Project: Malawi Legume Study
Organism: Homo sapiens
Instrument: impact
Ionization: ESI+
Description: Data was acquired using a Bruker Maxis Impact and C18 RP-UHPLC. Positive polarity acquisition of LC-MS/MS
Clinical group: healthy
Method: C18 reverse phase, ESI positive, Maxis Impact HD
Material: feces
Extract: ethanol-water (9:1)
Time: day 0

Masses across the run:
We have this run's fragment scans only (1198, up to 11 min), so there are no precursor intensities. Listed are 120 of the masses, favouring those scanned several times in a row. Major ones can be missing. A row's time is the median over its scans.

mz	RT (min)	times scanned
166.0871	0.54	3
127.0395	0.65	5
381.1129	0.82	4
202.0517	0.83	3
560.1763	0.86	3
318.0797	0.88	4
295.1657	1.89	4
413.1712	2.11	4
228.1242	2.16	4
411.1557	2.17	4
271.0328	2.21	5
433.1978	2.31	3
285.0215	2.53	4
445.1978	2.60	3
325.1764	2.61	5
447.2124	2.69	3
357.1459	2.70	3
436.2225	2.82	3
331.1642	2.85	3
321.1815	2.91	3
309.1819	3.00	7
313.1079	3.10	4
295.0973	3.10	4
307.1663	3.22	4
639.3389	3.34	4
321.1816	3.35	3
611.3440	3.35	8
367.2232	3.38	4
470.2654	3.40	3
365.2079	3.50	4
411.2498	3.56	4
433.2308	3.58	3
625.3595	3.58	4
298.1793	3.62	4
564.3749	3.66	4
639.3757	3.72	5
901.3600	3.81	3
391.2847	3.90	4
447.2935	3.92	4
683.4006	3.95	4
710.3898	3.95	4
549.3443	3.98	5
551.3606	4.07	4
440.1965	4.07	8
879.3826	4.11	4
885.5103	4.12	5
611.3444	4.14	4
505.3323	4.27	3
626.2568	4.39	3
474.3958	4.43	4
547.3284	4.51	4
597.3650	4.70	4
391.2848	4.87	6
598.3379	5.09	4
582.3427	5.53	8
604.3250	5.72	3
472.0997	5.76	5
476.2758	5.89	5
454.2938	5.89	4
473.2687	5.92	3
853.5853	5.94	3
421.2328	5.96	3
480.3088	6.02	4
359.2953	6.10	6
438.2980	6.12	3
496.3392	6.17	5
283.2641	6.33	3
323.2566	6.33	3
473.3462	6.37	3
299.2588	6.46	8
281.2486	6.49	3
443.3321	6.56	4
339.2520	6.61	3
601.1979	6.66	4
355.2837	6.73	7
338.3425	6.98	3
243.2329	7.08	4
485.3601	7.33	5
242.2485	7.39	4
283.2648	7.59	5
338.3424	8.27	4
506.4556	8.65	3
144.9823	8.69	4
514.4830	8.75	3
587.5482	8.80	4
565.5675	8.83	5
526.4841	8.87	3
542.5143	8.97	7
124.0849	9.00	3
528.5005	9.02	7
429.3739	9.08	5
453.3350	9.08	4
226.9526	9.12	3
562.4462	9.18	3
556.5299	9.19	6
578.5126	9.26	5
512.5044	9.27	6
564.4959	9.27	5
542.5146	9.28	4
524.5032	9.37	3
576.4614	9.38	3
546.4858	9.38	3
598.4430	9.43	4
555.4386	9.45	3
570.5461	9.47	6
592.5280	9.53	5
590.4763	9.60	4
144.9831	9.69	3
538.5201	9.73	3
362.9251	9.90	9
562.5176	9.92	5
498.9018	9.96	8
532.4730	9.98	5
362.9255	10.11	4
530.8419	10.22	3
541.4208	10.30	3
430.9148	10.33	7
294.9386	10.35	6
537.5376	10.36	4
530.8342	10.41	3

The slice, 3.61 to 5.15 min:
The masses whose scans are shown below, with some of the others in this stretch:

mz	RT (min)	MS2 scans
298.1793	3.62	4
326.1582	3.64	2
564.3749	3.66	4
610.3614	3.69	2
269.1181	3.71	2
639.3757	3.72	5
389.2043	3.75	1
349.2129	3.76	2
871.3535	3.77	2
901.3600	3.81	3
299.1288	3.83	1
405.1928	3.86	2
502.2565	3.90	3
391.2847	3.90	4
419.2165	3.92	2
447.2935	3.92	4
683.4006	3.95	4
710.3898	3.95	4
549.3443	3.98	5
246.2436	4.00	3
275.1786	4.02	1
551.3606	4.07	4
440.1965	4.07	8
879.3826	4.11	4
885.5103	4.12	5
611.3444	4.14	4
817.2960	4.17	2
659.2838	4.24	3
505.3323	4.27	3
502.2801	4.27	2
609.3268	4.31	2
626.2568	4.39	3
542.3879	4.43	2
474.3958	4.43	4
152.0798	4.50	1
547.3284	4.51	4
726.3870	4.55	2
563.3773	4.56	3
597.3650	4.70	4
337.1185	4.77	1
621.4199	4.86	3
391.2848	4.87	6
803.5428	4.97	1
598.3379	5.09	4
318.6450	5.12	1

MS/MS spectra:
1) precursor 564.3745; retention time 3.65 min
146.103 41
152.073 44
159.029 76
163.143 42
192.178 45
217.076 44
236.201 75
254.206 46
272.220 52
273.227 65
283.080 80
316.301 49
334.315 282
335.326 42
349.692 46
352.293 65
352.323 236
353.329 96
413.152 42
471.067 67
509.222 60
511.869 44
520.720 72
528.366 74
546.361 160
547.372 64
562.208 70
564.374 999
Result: Tentative composition C28H54NO10+.

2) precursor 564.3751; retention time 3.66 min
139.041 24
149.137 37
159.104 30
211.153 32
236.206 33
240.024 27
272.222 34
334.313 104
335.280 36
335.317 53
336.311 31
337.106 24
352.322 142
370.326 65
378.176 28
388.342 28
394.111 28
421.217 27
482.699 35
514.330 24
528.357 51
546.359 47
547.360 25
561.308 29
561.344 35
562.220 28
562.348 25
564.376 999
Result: Tentative composition C28H54NO10+. (p = 0.84).
Chance of each structure for C28H53NO10 [M+H]+:
- 15% CCCCC(C)C(O)C(CC(C)CC(O)CCCCC(O)CC(O)C(C)N)OC(=O)CC(CC(=O)O)C(=O)O
- 15% CCCCC(C)C(OC(=O)CC(CC(=O)O)C(=O)O)C(O)CC(C)CC(O)CCCCC(O)CC(O)C(C)N
- 6% CCCCC(C)C(O)C(CC(C)CC(O)CCCCCC(O)C(O)C(C)N)OC(=O)CC(CC(=O)O)C(=O)O
- 64% not listed
Peaks:
- 272.222 C15H30NO3+
- 334.313 C22H40NO+
- 335.280 C18H39O5+
- 352.322 C22H42NO2+
- 378.176 C16H28NO9+ (loss of C12H26O)
- 388.342 C22H46NO4+ (loss of C6H8O6)
- 528.357 C28H50NO8+ (loss of 2 H2O)
- 564.376 precursor

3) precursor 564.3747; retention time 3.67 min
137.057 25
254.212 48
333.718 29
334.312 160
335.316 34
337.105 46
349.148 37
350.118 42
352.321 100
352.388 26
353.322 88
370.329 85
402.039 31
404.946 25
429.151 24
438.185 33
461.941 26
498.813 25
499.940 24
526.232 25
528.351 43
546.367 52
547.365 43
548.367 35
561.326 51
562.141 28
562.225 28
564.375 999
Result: Tentative composition C28H54NO10+.

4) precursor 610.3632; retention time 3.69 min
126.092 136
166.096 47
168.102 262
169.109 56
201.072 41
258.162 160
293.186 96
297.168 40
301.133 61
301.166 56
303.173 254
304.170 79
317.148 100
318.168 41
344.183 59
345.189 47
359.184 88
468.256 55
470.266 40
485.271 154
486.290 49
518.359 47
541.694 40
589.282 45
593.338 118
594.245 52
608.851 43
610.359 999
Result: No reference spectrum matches. Candidate ion formulas, none certain: C28H57N3O7PS+, score 0.14. Precursor loses NH3 to 593.338. Small ions: 126.092 C7H12NO+.

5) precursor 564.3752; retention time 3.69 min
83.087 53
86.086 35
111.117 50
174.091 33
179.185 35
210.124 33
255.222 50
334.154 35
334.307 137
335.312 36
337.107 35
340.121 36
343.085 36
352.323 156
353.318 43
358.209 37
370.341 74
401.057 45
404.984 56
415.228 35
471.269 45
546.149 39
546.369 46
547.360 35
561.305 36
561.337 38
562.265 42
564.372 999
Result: Tentative composition C28H54NO10+. This scan alone may not settle the call.

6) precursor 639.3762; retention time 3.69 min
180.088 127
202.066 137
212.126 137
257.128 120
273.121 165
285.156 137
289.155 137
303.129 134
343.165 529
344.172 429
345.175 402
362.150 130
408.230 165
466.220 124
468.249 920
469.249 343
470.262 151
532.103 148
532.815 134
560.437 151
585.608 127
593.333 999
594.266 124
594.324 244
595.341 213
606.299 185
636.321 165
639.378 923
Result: C35H51N4O7+; most likely C35H50N4O7 as [M+H]+. No structure assigned. (p = 0.87). Likely class: Tetrapyrroles and derivatives. This scan alone may not settle the call.
Peaks:
- 180.088 C6H14NO5+
- 212.126 C6H18N3O5+
- 257.128 C15H17N2O2+
- 273.121 C10H17N4O5+
- 285.156 C12H21N4O4+
- 289.155 C16H21N2O3+
- 303.129 C11H19N4O6+
- 343.165 C19H23N2O4+
- 344.172 C16H26NO7+
- 345.175 C14H25N4O6+
- 362.150 C21H20N3O3+
- 408.230 C24H30N3O3+
- 466.220 C27H32NO6+ (loss of C8H19N3O)
- 468.249 C26H34N3O5+ (loss of C9H17NO2)
- 470.262 C26H36N3O5+ (loss of C9H15NO2)
- 593.333 C33H45N4O6+ (loss of C2H6O)
- 595.341 C34H47N2O7+ (loss of CH4N2)
- 639.378 precursor

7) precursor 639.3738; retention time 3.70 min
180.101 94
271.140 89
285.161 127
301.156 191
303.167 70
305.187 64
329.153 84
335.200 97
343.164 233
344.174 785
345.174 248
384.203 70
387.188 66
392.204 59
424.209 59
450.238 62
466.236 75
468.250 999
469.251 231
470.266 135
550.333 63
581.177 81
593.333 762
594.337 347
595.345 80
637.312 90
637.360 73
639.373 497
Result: C35H51N4O7+; most likely C35H50N4O7 as [M+H]+. No structure assigned. (p = 0.89). Likely class: Tetrapyrroles and derivatives.
Peaks:
- 180.101 C10H14NO2+
- 271.140 C11H19N4O4+
- 285.161 C17H21N2O2+
- 301.156 C17H21N2O3+
- 303.167 C12H23N4O5+
- 305.187 C17H25N2O3+
- 329.153 C23H21O2+
- 335.200 C23H27O2+
- 344.174 C22H22N3O+
- 384.203 C19H30NO7+
- 387.188 C16H27N4O7+
- 392.204 C21H30NO6+
- 450.238 C26H32N3O4+ (loss of C9H19NO3)
- 466.236 C26H32N3O5+ (loss of C9H19NO2)
- 468.250 C26H34N3O5+ (loss of C9H17NO2)
- 470.266 C26H36N3O5+ (loss of C9H15NO2)
- 593.333 C33H45N4O6+ (loss of C2H6O)
- 595.345 C33H47N4O6+ (loss of C2H4O)
- 639.373 precursor

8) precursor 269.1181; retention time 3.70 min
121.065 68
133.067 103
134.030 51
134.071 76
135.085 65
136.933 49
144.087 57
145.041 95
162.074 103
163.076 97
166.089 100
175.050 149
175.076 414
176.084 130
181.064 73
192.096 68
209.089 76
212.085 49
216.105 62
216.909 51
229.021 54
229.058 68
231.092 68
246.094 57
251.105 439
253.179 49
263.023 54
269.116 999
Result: C17H17O3+; most likely C17H16O3 as [M+H]+. No structure assigned.

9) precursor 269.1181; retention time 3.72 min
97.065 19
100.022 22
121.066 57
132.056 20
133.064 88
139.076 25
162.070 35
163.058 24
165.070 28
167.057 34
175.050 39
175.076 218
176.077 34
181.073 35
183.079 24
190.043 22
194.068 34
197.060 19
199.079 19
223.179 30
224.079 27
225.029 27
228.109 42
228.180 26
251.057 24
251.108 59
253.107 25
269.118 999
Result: Ion formula C17H17O3+; adduct and structure open.

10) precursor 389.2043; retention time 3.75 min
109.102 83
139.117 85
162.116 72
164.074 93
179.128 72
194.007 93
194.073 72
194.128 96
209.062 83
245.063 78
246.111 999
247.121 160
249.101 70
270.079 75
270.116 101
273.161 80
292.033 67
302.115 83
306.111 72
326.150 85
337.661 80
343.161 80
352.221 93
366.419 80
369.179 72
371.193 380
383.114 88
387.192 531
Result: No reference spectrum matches. No formula scored well. Precursor loses H2O to 371.193. Small ions: 109.102 C8H13+.

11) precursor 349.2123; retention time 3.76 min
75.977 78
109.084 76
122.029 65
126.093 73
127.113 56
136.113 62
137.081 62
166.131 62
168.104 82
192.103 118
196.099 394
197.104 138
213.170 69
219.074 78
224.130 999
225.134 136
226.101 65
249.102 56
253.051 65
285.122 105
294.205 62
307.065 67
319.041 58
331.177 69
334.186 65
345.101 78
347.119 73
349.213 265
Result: Tentative composition C19H29N2O4+. This scan alone may not settle the call. (p = 0.79).
Peaks:
- 136.113 C9H14N+
- 137.081 C5H13O4+
- 192.103 C11H14NO2+ (loss of C8H15NO2)
- 224.130 C12H18NO3+ (loss of C7H11NO)
- 294.205 C17H28NO3+ (loss of C2HNO)
- 349.213 precursor

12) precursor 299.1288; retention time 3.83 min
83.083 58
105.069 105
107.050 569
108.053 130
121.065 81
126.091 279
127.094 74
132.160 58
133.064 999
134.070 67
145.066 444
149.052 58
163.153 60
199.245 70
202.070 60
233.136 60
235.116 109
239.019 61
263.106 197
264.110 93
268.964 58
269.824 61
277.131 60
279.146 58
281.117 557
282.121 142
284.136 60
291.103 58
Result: [M+H]+ of C18H18O4; best candidate, uncertain: Enterolactone, O=C1OCC(Cc2cccc(O)c2)C1Cc1cccc(O)c1. (p = 0.58).
Chance of each structure for C18H18O4 [M+H]+:
- 58% Enterolactone, O=C1OCC(Cc2cccc(O)c2)C1Cc1cccc(O)c1
- 5% 3,4-bis[(4-hydroxyphenyl)methyl]oxolan-2-one, O=C1OCC(Cc2ccc(O)cc2)C1Cc1ccc(O)cc1
- 37% not listed
Peaks:
- 105.069 C8H9+ (loss of C10H10O4)
- 107.050 C7H7O+ (loss of C11H12O3)
- 121.065 C8H9O+ (loss of C10H10O3)
- 133.064 C9H9O+ (loss of C9H10O3)
- 145.066 C10H9O+ (loss of C8H10O3)
- 263.106 C18H15O2+ (loss of 2 H2O)
- 281.117 C18H17O3+ (loss of H2O)

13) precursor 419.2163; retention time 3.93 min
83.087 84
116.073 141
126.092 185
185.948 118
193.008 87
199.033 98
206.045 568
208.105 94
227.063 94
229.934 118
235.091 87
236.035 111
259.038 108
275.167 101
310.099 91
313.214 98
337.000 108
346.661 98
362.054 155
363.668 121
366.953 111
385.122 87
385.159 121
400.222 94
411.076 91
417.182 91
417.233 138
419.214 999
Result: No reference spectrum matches. No formula scored well. Small ions: 126.092 C7H12NO+, 83.087 C6H11+.

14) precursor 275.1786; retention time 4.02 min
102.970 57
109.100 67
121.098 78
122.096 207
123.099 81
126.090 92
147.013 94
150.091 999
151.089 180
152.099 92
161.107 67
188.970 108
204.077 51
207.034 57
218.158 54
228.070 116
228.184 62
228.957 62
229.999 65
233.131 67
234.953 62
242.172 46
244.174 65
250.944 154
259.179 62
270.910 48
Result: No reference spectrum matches. Candidate ion formulas, none certain: C13H27N2O2S+, score 0.39.

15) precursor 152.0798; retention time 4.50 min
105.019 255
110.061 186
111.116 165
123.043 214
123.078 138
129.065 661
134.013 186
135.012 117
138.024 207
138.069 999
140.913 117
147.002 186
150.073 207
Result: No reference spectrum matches. No formula scored well.

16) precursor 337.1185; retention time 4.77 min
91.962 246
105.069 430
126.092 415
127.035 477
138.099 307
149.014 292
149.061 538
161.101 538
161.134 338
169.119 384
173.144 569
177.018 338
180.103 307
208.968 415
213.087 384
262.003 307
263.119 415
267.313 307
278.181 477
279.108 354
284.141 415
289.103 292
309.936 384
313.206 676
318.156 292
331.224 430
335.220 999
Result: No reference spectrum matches. No formula scored well. Precursor loses C2H2O3 to 263.119. Small ions: 126.092 C7H12NO+.

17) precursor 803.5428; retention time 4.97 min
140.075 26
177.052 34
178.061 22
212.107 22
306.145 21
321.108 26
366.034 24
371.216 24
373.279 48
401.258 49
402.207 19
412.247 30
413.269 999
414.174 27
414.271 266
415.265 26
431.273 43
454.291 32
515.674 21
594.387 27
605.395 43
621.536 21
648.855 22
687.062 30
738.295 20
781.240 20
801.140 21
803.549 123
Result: Ion formula C48H76NaO8+; adduct and structure open. (p = 0.95)

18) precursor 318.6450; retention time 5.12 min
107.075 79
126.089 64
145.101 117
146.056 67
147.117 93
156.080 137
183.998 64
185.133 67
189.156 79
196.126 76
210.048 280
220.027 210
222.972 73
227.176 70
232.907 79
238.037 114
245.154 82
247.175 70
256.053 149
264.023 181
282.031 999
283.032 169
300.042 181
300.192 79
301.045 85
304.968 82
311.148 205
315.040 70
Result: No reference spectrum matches. No formula scored well.

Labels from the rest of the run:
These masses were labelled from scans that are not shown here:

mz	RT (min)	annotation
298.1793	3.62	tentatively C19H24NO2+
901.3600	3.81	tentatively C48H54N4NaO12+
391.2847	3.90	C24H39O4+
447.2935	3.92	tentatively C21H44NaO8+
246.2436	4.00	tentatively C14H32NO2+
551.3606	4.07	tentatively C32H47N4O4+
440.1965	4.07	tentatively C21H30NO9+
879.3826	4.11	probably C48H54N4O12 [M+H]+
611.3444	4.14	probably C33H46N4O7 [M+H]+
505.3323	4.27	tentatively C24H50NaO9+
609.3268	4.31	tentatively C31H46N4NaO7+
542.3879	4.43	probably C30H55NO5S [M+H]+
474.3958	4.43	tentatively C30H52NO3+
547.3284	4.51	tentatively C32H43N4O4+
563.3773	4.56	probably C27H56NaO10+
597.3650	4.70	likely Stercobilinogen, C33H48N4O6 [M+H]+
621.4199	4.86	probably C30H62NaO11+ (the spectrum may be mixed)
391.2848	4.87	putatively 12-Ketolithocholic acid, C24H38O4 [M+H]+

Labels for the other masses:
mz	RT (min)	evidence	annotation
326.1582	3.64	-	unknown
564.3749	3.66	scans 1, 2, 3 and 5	tentatively C28H54NO10+
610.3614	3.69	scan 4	unknown
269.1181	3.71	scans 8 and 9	probably C17H16O3 [M+H]+
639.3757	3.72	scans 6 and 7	probably C35H50N4O7 [M+H]+
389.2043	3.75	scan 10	unknown
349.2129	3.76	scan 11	tentatively C19H29N2O4+
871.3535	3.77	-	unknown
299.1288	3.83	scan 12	tentatively Enterolactone, C18H18O4 [M+H]+
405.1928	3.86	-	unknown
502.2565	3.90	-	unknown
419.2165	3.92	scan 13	unknown
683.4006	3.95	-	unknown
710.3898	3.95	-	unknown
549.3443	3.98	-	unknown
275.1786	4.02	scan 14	unknown
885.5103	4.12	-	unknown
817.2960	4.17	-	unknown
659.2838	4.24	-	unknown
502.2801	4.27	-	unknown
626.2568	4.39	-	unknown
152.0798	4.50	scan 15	unknown
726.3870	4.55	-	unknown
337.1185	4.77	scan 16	unknown
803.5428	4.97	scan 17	C48H76NaO8+
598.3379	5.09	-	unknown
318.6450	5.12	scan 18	unknown